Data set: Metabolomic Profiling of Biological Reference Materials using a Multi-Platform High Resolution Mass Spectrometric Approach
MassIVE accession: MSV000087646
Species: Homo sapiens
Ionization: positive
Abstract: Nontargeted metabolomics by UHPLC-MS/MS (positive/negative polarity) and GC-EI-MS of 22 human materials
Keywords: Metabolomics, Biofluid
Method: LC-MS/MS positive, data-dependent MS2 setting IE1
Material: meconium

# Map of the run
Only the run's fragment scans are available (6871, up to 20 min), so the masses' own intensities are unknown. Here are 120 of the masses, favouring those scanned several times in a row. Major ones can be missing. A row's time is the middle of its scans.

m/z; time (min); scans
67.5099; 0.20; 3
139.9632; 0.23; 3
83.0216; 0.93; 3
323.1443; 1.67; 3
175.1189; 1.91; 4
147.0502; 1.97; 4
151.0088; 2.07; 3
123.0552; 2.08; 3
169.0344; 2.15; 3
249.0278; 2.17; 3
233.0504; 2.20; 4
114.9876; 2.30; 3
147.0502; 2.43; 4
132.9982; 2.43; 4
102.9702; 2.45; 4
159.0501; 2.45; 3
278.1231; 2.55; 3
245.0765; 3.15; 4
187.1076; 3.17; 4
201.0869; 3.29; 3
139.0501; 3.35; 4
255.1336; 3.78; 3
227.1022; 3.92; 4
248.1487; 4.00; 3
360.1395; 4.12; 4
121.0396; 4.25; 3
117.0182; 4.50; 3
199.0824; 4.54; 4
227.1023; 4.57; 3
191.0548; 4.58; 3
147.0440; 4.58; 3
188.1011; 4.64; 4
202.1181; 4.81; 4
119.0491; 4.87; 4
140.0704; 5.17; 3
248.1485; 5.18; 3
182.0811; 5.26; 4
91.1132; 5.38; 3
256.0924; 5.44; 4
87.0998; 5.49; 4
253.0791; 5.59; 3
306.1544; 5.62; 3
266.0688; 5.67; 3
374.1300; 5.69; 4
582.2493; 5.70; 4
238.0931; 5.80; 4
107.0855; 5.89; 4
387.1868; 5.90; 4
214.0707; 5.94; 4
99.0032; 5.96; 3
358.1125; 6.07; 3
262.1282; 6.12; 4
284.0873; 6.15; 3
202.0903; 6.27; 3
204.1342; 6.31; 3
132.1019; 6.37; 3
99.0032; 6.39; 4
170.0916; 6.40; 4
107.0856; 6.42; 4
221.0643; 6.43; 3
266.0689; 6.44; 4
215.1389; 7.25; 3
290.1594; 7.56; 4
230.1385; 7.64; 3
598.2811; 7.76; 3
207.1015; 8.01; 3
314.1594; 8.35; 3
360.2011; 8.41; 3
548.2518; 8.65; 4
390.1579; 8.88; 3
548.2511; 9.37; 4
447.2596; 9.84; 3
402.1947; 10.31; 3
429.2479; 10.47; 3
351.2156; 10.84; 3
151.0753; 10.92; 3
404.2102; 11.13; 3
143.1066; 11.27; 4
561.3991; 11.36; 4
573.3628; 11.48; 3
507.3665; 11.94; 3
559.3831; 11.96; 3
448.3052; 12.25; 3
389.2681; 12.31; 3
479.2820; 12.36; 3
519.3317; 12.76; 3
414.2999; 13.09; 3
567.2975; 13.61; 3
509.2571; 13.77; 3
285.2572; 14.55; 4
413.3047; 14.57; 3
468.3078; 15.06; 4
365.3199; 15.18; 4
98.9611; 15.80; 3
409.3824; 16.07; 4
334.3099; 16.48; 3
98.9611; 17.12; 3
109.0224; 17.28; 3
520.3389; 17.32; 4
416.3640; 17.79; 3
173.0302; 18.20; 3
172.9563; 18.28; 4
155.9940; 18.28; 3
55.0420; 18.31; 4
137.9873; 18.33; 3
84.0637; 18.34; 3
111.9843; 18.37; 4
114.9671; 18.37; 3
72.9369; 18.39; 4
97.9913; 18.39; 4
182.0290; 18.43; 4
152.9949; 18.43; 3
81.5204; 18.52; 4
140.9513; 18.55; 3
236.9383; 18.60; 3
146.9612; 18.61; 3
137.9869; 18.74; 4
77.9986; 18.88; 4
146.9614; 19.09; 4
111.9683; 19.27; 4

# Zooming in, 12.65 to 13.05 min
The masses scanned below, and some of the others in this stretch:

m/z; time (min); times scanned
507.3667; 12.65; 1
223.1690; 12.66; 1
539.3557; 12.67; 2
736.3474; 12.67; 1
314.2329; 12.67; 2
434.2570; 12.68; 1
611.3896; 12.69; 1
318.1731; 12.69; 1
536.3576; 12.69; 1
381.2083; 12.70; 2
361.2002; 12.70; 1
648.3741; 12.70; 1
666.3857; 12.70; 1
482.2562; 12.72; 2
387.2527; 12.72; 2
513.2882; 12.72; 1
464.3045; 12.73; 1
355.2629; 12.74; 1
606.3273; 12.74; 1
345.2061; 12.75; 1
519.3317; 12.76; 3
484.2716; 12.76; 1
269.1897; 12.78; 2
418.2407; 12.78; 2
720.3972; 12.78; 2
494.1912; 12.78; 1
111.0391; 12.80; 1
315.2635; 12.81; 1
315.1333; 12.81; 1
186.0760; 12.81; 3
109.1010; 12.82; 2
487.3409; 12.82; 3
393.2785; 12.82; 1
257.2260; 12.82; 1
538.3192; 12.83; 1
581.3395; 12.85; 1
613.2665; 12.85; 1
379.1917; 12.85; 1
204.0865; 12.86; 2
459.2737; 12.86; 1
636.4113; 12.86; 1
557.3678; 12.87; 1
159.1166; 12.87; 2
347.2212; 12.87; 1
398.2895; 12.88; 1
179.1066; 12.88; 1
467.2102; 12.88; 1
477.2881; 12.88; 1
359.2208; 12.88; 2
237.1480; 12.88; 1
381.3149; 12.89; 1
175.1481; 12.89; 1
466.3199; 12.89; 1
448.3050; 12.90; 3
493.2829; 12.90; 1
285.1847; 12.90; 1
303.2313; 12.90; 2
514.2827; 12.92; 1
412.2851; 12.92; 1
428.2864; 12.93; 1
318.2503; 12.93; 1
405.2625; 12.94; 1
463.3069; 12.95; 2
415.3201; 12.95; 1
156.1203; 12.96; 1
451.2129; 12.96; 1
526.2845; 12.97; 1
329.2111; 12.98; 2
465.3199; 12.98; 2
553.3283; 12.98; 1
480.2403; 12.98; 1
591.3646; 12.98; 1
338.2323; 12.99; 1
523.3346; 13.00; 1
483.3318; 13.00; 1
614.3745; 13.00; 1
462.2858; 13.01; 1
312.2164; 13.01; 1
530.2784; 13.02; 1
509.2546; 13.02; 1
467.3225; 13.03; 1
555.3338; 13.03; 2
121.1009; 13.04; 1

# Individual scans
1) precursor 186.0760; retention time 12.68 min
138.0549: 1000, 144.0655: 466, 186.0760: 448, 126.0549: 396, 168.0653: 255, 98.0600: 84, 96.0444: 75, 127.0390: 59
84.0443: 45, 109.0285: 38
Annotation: Composition C8H12NO4+; not identified further. Likely class: Organooxygen compounds. May be an in-source fragment.
Assigned peaks:
m/z 84.0443 C4H6NO+
m/z 96.0444 C5H6NO+ (loss of C3H6O3)
m/z 98.0600 C5H8NO+ (loss of C3H4O3)
m/z 126.0549 C6H8NO2+ (loss of C2H4O2)
m/z 127.0390 C6H7O3+ (loss of C2H5NO)
m/z 138.0549 C7H8NO2+ (loss of CH4O2)
m/z 144.0655 C6H10NO3+ (loss of C2H2O)
m/z 168.0653 C8H10NO3+ (loss of H2O)
m/z 186.0760 precursor

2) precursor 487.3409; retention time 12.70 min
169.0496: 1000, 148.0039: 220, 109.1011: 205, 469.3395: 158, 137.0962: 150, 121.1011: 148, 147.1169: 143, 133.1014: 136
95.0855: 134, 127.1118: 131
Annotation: Composition C30H47O5+; not identified further. Likely class: Prenol lipids.
Assigned peaks:
m/z 95.0855 C7H11+
m/z 109.1011 C8H13+
m/z 121.1011 C9H13+
m/z 127.1118 C8H15O+
m/z 133.1014 C10H13+
m/z 137.0962 C9H13O+
m/z 147.1169 C11H15+
m/z 169.0496 C8H9O4+

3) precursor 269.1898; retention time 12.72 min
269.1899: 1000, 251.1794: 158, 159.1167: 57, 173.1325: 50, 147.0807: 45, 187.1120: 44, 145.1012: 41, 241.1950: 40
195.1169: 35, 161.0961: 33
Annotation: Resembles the [M+H-H2O]+ spectrum of Dehydroepiandrosterone (CC12CCC3C(CC=C4CC(O)CCC43C)C1CCC2=O, m/z 271.2056); the precursor differs by -H2. (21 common, 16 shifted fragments) Ion formula C19H25O+. The scaffold is a hypothesis.
Assigned peaks:
m/z 145.1012 C11H13+
m/z 147.0807 C10H11O+
m/z 159.1167 C12H15+
m/z 161.0961 C11H13O+
m/z 173.1325 C13H17+ (loss of C6H8O)
m/z 187.1120 C13H15O+ (loss of C6H10)
m/z 195.1169 C15H15+ (loss of C4H10O)
m/z 241.1950 C18H25+ (loss of CO)
m/z 251.1794 C19H23+ (loss of H2O)
m/z 269.1899 precursor

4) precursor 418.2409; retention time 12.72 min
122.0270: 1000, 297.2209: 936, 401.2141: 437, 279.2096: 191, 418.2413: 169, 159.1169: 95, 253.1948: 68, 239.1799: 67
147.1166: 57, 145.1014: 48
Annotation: Composition C24H36NO3S+; not identified further.
Assigned peaks:
m/z 122.0270 C3H8NO2S+
m/z 145.1014 C11H13+
m/z 147.1166 C11H15+
m/z 159.1169 C12H15+
m/z 239.1799 C18H23+
m/z 253.1948 C19H25+
m/z 297.2209 C21H29O+
m/z 401.2141 C24H33O3S+ (loss of NH3)
m/z 418.2413 precursor

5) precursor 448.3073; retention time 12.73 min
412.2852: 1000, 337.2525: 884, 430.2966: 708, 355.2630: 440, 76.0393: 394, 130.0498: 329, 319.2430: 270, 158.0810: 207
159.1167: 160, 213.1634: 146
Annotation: Composition C26H42NO5+; not identified further. Likely class: Steroids and steroid derivatives.
Assigned peaks:
m/z 76.0393 C2H6NO2+
m/z 130.0498 C5H8NO3+
m/z 158.0810 C7H12NO3+
m/z 159.1167 C12H15+
m/z 213.1634 C16H21+
m/z 319.2430 C24H31+
m/z 337.2525 C24H33O+
m/z 355.2630 C24H35O2+ (loss of C2H7NO3)
m/z 412.2852 C26H38NO3+ (loss of 2 H2O)
m/z 430.2966 C26H40NO4+ (loss of H2O)

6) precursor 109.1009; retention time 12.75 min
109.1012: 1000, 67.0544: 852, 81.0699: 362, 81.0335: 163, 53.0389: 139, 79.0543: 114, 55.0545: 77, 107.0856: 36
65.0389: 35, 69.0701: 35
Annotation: Composition C8H13+; not identified further.
Assigned peaks:
m/z 53.0389 C4H5+ (loss of C4H8)
m/z 55.0545 C4H7+ (loss of C4H6)
m/z 65.0389 C5H5+ (loss of C3H8)
m/z 67.0544 C5H7+ (loss of C3H6)
m/z 69.0701 C5H9+ (loss of C3H4)
m/z 79.0543 C6H7+ (loss of C2H6)
m/z 81.0699 C6H9+ (loss of C2H4)
m/z 109.1012 precursor

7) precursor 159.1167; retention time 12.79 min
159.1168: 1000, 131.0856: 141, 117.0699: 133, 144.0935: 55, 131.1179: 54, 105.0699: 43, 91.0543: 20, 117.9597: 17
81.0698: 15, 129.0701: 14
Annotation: Composition C12H15+; not identified further.
Assigned peaks:
m/z 81.0698 C6H9+ (loss of C6H6)
m/z 91.0543 C7H7+ (loss of C5H8)
m/z 105.0699 C8H9+ (loss of C4H6)
m/z 117.0699 C9H9+ (loss of C3H6)
m/z 129.0701 C10H9+ (loss of C2H6)
m/z 131.0856 C10H11+ (loss of C2H4)
m/z 144.0935 C11H12+•
m/z 159.1168 precursor

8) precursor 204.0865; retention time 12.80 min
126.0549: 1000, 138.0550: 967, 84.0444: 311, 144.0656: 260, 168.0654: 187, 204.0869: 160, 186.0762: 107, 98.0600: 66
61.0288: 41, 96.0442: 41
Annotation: Composition C8H14NO5+; not identified further. Likely class: Organooxygen compounds.
Assigned peaks:
m/z 61.0288 C2H5O2+
m/z 84.0444 C4H6NO+
m/z 96.0442 C5H6NO+
m/z 98.0600 C5H8NO+
m/z 126.0549 C6H8NO2+ (loss of C2H6O3)
m/z 138.0550 C7H8NO2+
m/z 144.0656 C6H10NO3+ (loss of C2H4O2)
m/z 168.0654 C8H10NO3+ (loss of 2 H2O)
m/z 186.0762 C8H12NO4+ (loss of H2O)
m/z 204.0869 precursor

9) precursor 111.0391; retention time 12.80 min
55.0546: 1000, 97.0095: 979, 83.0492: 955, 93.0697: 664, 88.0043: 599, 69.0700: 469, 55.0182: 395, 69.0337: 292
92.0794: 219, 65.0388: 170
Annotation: Unassigned.

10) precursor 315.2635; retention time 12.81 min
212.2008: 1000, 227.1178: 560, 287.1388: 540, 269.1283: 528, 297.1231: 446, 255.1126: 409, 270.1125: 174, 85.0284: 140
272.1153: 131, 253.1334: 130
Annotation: [M+H]+ of C17H34N2O3; best candidate, uncertain: 2-[3-(decanoylamino)propyl-dimethylazaniumyl]acetate, CCCCCCCCCC(=O)NCCC[N+](C)(C)CC(=O)[O-]. Much of the strong signal is not assigned to this ion.

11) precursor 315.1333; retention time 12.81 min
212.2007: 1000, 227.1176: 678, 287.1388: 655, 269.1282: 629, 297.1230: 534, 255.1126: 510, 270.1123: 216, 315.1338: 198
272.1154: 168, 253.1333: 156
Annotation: Ion C17H19N2O4+, likely [M+H]+ of C17H18N2O4; structure open.
Possible structures for C17H18N2O4 [M+H]+ (probability):
C=CC1=C(C)C(=O)NC1=Cc1[nH]c(C=O)c(CCC(=O)O)c1C (0.18)
C=CC1=C(C)C(=Cc2[nH]c(C=O)c(CCC(=O)O)c2C)NC1=O (0.09)
none of these (0.73)
Assigned peaks:
m/z 227.1176 C14H15N2O+ (loss of C3H4O3)
m/z 253.1333 C16H17N2O+ (loss of CH2O3)
m/z 255.1126 C15H15N2O2+ (loss of C2H4O2)
m/z 269.1282 C16H17N2O2+ (loss of CH2O2)
m/z 270.1123 C16H16NO3+ (loss of CH3NO)
m/z 272.1154 C15H16N2O3+•
m/z 287.1388 C16H19N2O3+ (loss of CO)
m/z 297.1230 C17H17N2O3+ (loss of H2O)
m/z 315.1338 precursor

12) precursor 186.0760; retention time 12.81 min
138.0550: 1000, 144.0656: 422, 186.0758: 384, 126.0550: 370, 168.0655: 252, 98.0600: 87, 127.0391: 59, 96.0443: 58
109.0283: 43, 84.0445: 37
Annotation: Composition C8H12NO4+; not identified further. Likely class: Organooxygen compounds.
Assigned peaks:
m/z 96.0443 C5H6NO+ (loss of C3H6O3)
m/z 98.0600 C5H8NO+ (loss of C3H4O3)
m/z 109.0283 C6H5O2+ (loss of C2H7NO2)
m/z 126.0550 C6H8NO2+ (loss of C2H4O2)
m/z 127.0391 C6H7O3+ (loss of C2H5NO)
m/z 138.0550 C7H8NO2+ (loss of CH4O2)
m/z 144.0656 C6H10NO3+ (loss of C2H2O)
m/z 168.0655 C8H10NO3+ (loss of H2O)
m/z 186.0758 precursor

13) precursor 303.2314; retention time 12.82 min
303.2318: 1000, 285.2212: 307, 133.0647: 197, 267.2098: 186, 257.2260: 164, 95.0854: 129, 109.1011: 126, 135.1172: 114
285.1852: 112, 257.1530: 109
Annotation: Composition C20H31O2+; not identified further.
Assigned peaks:
m/z 95.0854 C7H11+
m/z 109.1011 C8H13+
m/z 133.0647 C9H9O+
m/z 135.1172 C10H15+
m/z 257.2260 C19H29+ (loss of CH2O2)
m/z 267.2098 C20H27+ (loss of 2 H2O)
m/z 285.2212 C20H29O+ (loss of H2O)
m/z 303.2318 precursor

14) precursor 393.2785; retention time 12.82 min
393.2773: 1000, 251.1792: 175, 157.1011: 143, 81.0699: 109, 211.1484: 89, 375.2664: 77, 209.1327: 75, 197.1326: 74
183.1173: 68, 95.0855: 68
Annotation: Composition C27H37O2+; not identified further.
Assigned peaks:
m/z 81.0699 C6H9+
m/z 95.0855 C7H11+
m/z 157.1011 C12H13+
m/z 183.1173 C14H15+
m/z 197.1326 C15H17+
m/z 209.1327 C16H17+
m/z 211.1484 C16H19+
m/z 251.1792 C19H23+
m/z 393.2773 precursor

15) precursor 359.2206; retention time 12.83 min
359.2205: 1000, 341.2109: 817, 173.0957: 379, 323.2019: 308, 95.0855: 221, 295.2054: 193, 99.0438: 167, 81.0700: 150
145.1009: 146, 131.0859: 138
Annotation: Composition C22H31O4+; not identified further.
Possible structures (probability):
Canrenoic acid, CC12CCC(=O)C=C1C=CC1C2CCC2(C)C1CCC2(O)CCC(=O)O as [M+H]+ (0.46)
CC1C(=O)OC2CC3C4CC(=O)C5(O)CC(O)CCC5(C)C4CCC3(C)C21 as [M+H-H2O]+ (0.10)
CC12CCC(=O)CC1C(=O)CC1C2CCC2(C)C1CCC21CCC(=O)O1 as [M+H]+ (0.09)
CC1C(=O)OC2CC3C4CC(=O)C5(O)CC=CCC5(C)C4CCC3(C)C21 as [M+H]+ (0.06)
none of these (0.29)
Assigned peaks:
m/z 81.0700 C6H9+
m/z 95.0855 C7H11+
m/z 99.0438 C5H7O2+
m/z 131.0859 C10H11+
m/z 145.1009 C11H13+
m/z 173.0957 C12H13O+
m/z 295.2054 C21H27O+ (loss of CH2O2 + H2O)
m/z 341.2109 C22H29O3+ (loss of H2O)
m/z 359.2205 precursor

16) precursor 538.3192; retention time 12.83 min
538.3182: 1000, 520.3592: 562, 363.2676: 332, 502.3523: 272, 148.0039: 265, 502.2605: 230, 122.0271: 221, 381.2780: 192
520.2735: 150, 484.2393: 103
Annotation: Not annotated.

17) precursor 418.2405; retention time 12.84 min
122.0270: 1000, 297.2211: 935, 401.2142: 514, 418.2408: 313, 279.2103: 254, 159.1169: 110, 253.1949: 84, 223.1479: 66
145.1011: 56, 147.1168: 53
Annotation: Composition C24H36NO3S+; not identified further.
Assigned peaks:
m/z 122.0270 C3H8NO2S+
m/z 145.1011 C11H13+
m/z 147.1168 C11H15+
m/z 159.1169 C12H15+
m/z 223.1479 C17H19+
m/z 253.1949 C19H25+
m/z 279.2103 C21H27+
m/z 297.2211 C21H29O+
m/z 401.2142 C24H33O3S+ (loss of NH3)
m/z 418.2408 precursor

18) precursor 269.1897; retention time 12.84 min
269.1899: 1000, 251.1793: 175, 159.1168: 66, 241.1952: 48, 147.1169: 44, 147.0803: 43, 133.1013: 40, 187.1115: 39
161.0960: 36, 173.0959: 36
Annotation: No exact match. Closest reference: Dehydroepiandrosterone, CC12CCC3C(CC=C4CC(O)CCC43C)C1CCC2=O ([M+H-H2O]+ 271.2056), shifted by -2.0157 (-H2). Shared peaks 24, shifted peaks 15. Ion formula C19H25O+. Treat the relationship as a lead only.
Assigned peaks:
m/z 133.1013 C10H13+
m/z 147.0803 C10H11O+
m/z 147.1169 C11H15+
m/z 159.1168 C12H15+
m/z 161.0960 C11H13O+
m/z 173.0959 C12H13O+ (loss of C7H12)
m/z 187.1115 C13H15O+ (loss of C6H10)
m/z 241.1952 C18H25+ (loss of CO)
m/z 251.1793 C19H23+ (loss of H2O)
m/z 269.1899 precursor

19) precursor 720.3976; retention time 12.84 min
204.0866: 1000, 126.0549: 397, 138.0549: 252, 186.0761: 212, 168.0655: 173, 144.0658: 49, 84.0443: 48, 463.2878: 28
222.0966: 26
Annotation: Candidate ion formulas, none certain: C42H55N3NaO6+, score 0.10. Small ions: 168.0655 C8H10NO3+, 138.0549 C7H8NO2+, 126.0549 C6H8NO2+.

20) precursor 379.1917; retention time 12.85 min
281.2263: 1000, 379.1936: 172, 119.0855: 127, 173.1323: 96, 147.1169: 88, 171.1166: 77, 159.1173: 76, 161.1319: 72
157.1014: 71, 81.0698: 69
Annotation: Ion formula probably C21H31O4S+.
Assigned peaks:
m/z 81.0698 C6H9+
m/z 119.0855 C9H11+
m/z 147.1169 C11H15+
m/z 157.1014 C12H13+
m/z 159.1173 C12H15+
m/z 161.1319 C12H17+
m/z 171.1166 C13H15+
m/z 173.1323 C13H17+
m/z 281.2263 C21H29+ (loss of H2O4S)
m/z 379.1936 precursor

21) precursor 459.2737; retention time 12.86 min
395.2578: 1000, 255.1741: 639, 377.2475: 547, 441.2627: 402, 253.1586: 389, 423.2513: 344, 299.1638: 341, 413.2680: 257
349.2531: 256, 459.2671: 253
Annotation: Composition C27H39O6+; not identified further.
Assigned peaks:
m/z 253.1586 C18H21O+
m/z 255.1741 C18H23O+
m/z 299.1638 C19H23O3+
m/z 349.2531 C25H33O+
m/z 377.2475 C26H33O2+
m/z 395.2578 C26H35O3+ (loss of CH2O2 + H2O)
m/z 413.2680 C26H37O4+ (loss of CH2O2)
m/z 441.2627 C27H37O5+ (loss of H2O)

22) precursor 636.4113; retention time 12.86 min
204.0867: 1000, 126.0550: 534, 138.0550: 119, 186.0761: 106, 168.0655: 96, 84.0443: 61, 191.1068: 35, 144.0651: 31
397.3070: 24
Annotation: Candidate ion formulas, none certain: C35H58NO9+, score 0.51. Assuming C35H58NO9+: peaks explained: 204.0867 C8H14NO5+, 186.0761 C8H12NO4+, 168.0655 C8H10NO3+.

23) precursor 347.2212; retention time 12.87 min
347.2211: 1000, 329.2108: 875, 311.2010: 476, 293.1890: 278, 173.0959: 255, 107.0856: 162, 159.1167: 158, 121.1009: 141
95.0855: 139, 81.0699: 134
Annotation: Composition C21H31O4+; not identified further.
Assigned peaks:
m/z 81.0699 C6H9+
m/z 95.0855 C7H11+
m/z 107.0856 C8H11+
m/z 121.1009 C9H13+
m/z 159.1167 C12H15+
m/z 173.0959 C12H13O+
m/z 293.1890 C21H25O+ (loss of 3 H2O)
m/z 311.2010 C21H27O2+ (loss of 2 H2O)
m/z 329.2108 C21H29O3+ (loss of H2O)
m/z 347.2211 precursor

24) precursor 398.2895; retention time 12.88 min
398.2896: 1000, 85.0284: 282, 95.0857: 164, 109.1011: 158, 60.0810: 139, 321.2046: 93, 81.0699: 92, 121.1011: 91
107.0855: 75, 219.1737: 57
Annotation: acylcarnitine; CAR 15:2;O; C22H39NO5; [M+H]+.
Assigned peaks:
m/z 60.0810 C3H10N+
m/z 81.0699 C6H9+
m/z 85.0284 C4H5O2+
m/z 95.0857 C7H11+
m/z 107.0855 C8H11+
m/z 109.1011 C8H13+
m/z 121.1011 C9H13+
m/z 219.1737 C15H23O+
m/z 398.2896 precursor

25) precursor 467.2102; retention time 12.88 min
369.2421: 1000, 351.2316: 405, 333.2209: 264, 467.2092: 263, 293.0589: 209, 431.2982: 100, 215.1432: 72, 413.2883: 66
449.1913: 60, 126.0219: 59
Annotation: Candidate ion formulas, none certain: C25H31N4O3S+, score 0.53. If right, neutral C25H30N4O3S, [M+H]+. Assuming C25H31N4O3S+: assigned ions: 215.1432 C15H19O+, 126.0219 C2H8NO3S+.

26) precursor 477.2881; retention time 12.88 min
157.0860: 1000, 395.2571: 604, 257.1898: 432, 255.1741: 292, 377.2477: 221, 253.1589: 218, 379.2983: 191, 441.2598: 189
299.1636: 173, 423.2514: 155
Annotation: Small ions: 157.0860 C8H13O3+.

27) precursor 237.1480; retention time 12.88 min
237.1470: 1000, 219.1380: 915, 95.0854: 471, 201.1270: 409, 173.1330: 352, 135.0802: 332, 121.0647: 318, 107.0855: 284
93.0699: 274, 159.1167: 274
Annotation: Ion C14H21O3+, likely [M+H]+ of C14H20O3; structure open.
Assigned peaks:
m/z 93.0699 C7H9+
m/z 95.0854 C7H11+
m/z 107.0855 C8H11+
m/z 121.0647 C8H9O+
m/z 135.0802 C9H11O+
m/z 159.1167 C12H15+ (loss of C2H6O3)
m/z 173.1330 C13H17+ (loss of CH2O2 + H2O)
m/z 201.1270 C14H17O+ (loss of 2 H2O)
m/z 219.1380 C14H19O2+ (loss of H2O)
m/z 237.1470 precursor

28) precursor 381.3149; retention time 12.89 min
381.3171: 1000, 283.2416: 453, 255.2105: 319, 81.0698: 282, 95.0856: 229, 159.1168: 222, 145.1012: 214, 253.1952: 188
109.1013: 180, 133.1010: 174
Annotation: Composition C27H41O+; not identified further.
Assigned peaks:
m/z 81.0698 C6H9+
m/z 95.0856 C7H11+
m/z 109.1013 C8H13+
m/z 133.1010 C10H13+
m/z 145.1012 C11H13+
m/z 159.1168 C12H15+
m/z 253.1952 C19H25+
m/z 255.2105 C19H27+
m/z 283.2416 C21H31+ (loss of C6H10O)
m/z 381.3171 precursor

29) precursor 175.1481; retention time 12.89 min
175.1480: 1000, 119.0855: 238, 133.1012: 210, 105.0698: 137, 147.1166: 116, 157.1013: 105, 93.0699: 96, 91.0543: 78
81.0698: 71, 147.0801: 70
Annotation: Composition C13H19+; not identified further.
Possible structures for C13H20O [M+H-H2O]+ (probability):
2,5,5-trimethyl-1,3,6,7-tetrahydronaphthalen-2-ol, CC1(O)CC=C2C(=CCCC2(C)C)C1 (0.12)
CC1=CC2=CC(O)CC(C)(C)C2CC1 (in silico) (0.03)
none of these (0.85)
Assigned peaks:
m/z 81.0698 C6H9+ (loss of C7H10)
m/z 91.0543 C7H7+ (loss of C6H12)
m/z 93.0699 C7H9+ (loss of C6H10)
m/z 105.0698 C8H9+ (loss of C5H10)
m/z 119.0855 C9H11+ (loss of C4H8)
m/z 133.1012 C10H13+ (loss of C3H6)
m/z 147.1166 C11H15+ (loss of C2H4)
m/z 175.1480 precursor

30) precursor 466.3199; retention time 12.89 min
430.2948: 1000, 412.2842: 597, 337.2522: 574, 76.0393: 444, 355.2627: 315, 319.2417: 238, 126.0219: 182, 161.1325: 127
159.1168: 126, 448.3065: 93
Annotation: Small ions: 161.1325 C12H17+, 159.1168 C12H15+, 76.0393 C2H6NO2+.

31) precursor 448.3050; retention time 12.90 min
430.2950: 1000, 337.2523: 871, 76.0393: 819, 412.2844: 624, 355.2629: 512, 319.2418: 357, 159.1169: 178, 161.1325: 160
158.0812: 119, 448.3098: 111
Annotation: Ion C26H42NO5+, likely [M+H]+ of C26H41NO5; structure open.
Possible structures for C26H41NO5 [M+H]+ (probability):
7-oxo-glycolithocholate, CC(CCC(=O)NCC(=O)O)C1CCC2C3C(=O)CC4CC(O)CCC4(C)C3CCC12C (0.18)
CC(CCC(=O)NCC(=O)O)C1CCC2C3CC(=O)C4CC(O)CCC4(C)C3CCC12C (in silico) (0.03)
none of these (0.79)
Assigned peaks:
m/z 76.0393 C2H6NO2+
m/z 158.0812 C7H12NO3+
m/z 159.1169 C12H15+
m/z 161.1325 C12H17+
m/z 319.2418 C24H31+
m/z 337.2523 C24H33O+
m/z 355.2629 C24H35O2+ (loss of C2H7NO3)
m/z 412.2844 C26H38NO3+ (loss of 2 H2O)
m/z 430.2950 C26H40NO4+ (loss of H2O)
m/z 448.3098 precursor

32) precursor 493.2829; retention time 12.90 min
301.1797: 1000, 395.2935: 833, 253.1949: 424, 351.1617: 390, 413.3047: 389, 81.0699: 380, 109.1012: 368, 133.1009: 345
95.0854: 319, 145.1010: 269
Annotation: Small ions: 145.1010 C11H13+, 133.1009 C10H13+, 109.1012 C8H13+, 95.0854 C7H11+, 81.0699 C6H9+.

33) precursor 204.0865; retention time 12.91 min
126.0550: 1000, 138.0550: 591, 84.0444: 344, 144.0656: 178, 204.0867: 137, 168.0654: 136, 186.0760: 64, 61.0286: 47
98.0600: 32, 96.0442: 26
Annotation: Composition C8H14NO5+; not identified further. Likely class: Organooxygen compounds.
Assigned peaks:
m/z 61.0286 C2H5O2+
m/z 84.0444 C4H6NO+
m/z 126.0550 C6H8NO2+ (loss of C2H6O3)
m/z 138.0550 C7H8NO2+
m/z 144.0656 C6H10NO3+ (loss of C2H4O2)
m/z 168.0654 C8H10NO3+ (loss of 2 H2O)
m/z 186.0760 C8H12NO4+ (loss of H2O)
m/z 204.0867 precursor

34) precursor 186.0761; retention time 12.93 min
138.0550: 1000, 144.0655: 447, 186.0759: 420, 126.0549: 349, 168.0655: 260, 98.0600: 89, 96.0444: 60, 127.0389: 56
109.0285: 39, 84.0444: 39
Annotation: Composition C8H12NO4+; not identified further. Likely class: Organooxygen compounds.
Assigned peaks:
m/z 96.0444 C5H6NO+ (loss of C3H6O3)
m/z 98.0600 C5H8NO+ (loss of C3H4O3)
m/z 126.0549 C6H8NO2+ (loss of C2H4O2)
m/z 127.0389 C6H7O3+ (loss of C2H5NO)
m/z 138.0550 C7H8NO2+ (loss of CH4O2)
m/z 144.0655 C6H10NO3+ (loss of C2H2O)
m/z 168.0655 C8H10NO3+ (loss of H2O)
m/z 186.0759 precursor

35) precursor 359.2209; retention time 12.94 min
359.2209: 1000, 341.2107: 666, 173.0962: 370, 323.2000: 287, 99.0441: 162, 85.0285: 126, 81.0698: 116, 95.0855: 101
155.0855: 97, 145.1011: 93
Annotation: Composition C22H31O4+; not identified further.
Assigned peaks:
m/z 81.0698 C6H9+
m/z 85.0285 C4H5O2+
m/z 95.0855 C7H11+
m/z 99.0441 C5H7O2+
m/z 145.1011 C11H13+
m/z 155.0855 C12H11+
m/z 173.0962 C12H13O+
m/z 323.2000 C22H27O2+ (loss of 2 H2O)
m/z 341.2107 C22H29O3+ (loss of H2O)
m/z 359.2209 precursor

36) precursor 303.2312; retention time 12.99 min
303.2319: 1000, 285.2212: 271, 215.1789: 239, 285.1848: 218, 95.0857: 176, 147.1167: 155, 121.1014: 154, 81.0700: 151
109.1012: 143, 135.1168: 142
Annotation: Composition C20H31O2+; not identified further.
Assigned peaks:
m/z 81.0700 C6H9+
m/z 95.0857 C7H11+
m/z 109.1012 C8H13+
m/z 121.1014 C9H13+
m/z 135.1168 C10H15+
m/z 147.1167 C11H15+
m/z 215.1789 C16H23+ (loss of C4H8O2)
m/z 285.2212 C20H29O+ (loss of H2O)
m/z 303.2319 precursor

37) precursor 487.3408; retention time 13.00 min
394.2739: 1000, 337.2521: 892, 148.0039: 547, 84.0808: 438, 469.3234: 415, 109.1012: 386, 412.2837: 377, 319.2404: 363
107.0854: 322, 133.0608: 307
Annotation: Small ions: 109.1012 C8H13+, 107.0854 C8H11+, 84.0808 C5H10N+. Often a marker: 84.0808 (lysine or pipecolate immonium); isomers are possible.

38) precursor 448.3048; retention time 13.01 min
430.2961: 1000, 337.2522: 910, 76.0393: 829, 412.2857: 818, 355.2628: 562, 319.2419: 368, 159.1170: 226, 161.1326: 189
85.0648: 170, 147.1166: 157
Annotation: [M+H-H2O]+ of C26H43NO6; best candidate, uncertain: glycocholic acid, CC(CCC(=O)NCC(=O)O)C1CCC2C3C(O)CC4CC(O)CCC4(C)C3CC(O)C12C. Likely class: Steroids and steroid derivatives.
Possible structures for C26H43NO6 [M+H-H2O]+ (probability):
glycocholic acid, CC(CCC(=O)NCC(=O)O)C1CCC2C3C(O)CC4CC(O)CCC4(C)C3CC(O)C12C (0.58)
CC(CCC(=O)NCC(=O)O)C1CCC2C3(O)CCC4CC(O)CCC4(C)C3CC(O)C12C (0.05)
none of these (0.37)
Assigned peaks:
m/z 76.0393 C2H6NO2+
m/z 85.0648 C5H9O+
m/z 147.1166 C11H15+
m/z 159.1170 C12H15+
m/z 161.1326 C12H17+
m/z 319.2419 C24H31+
m/z 337.2522 C24H33O+
m/z 355.2628 C24H35O2+ (loss of C2H7NO3)
m/z 412.2857 C26H38NO3+ (loss of 2 H2O)
m/z 430.2961 C26H40NO4+ (loss of H2O)

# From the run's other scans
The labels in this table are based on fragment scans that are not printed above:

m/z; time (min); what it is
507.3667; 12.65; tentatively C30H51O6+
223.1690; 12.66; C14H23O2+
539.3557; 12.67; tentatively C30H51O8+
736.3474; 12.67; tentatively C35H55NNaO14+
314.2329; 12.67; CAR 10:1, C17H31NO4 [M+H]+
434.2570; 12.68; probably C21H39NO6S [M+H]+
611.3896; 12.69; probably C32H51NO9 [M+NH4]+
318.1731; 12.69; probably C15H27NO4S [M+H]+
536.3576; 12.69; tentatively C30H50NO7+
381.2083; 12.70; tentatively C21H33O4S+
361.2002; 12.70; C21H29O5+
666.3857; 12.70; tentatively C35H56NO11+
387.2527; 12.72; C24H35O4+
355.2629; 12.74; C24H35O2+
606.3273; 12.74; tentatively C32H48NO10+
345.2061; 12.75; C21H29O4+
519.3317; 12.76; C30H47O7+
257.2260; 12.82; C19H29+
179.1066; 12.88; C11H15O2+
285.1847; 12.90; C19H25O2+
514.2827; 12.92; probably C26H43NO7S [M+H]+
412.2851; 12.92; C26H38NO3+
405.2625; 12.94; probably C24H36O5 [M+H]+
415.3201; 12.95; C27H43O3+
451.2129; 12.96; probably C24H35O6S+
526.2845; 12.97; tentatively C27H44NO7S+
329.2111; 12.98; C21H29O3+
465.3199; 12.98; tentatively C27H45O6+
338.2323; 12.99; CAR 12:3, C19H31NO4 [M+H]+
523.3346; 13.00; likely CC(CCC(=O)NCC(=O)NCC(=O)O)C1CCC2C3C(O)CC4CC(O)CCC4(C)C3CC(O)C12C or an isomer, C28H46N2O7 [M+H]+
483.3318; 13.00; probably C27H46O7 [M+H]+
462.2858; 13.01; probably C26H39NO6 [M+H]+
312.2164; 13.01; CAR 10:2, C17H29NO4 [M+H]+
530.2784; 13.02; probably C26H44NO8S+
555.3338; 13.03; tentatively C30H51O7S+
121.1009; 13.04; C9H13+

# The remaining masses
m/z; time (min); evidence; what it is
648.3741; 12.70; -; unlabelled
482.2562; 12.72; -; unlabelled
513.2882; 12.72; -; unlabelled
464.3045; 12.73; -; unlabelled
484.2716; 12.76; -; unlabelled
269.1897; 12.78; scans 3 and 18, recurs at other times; C19H25O+ (perhaps background, or a peak's tail)
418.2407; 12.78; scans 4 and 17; C24H36NO3S+
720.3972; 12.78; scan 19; unlabelled
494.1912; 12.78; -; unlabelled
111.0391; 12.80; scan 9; unlabelled
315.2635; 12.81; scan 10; tentatively 2-[3-(decanoylamino)propyl-dimethylazaniumyl]acetate, C17H34N2O3 [M+H]+ (the spectrum may be mixed), usually a lab contaminant
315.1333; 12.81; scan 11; probably C17H18N2O4 [M+H]+
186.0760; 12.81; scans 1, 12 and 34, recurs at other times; C8H12NO4+ (perhaps background, or a peak's tail)
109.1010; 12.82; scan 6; C8H13+
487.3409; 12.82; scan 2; C30H47O5+
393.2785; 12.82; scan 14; C27H37O2+
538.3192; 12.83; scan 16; unlabelled
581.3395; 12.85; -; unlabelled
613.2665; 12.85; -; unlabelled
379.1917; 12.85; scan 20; tentatively C21H31O4S+
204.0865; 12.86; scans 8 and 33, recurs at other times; C8H14NO5+ (perhaps background, or a peak's tail)
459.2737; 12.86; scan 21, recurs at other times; C27H39O6+ (perhaps background, or a peak's tail)
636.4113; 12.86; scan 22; unlabelled
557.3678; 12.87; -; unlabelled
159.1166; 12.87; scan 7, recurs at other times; C12H15+ (perhaps background, or a peak's tail)
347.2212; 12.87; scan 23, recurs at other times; C21H31O4+ (perhaps background, or a peak's tail)
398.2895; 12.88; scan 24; CAR 15:2;O, C22H39NO5 [M+H]+
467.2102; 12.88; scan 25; unlabelled
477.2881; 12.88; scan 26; unlabelled
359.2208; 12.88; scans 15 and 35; C22H31O4+
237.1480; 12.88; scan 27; probably C14H20O3 [M+H]+
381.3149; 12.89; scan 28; C27H41O+
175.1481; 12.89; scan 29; C13H19+
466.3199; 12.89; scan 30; unlabelled
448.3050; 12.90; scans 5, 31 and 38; tentatively glycocholic acid, C26H43NO6 [M+H-H2O]+
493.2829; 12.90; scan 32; unlabelled
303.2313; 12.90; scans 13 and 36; C20H31O2+
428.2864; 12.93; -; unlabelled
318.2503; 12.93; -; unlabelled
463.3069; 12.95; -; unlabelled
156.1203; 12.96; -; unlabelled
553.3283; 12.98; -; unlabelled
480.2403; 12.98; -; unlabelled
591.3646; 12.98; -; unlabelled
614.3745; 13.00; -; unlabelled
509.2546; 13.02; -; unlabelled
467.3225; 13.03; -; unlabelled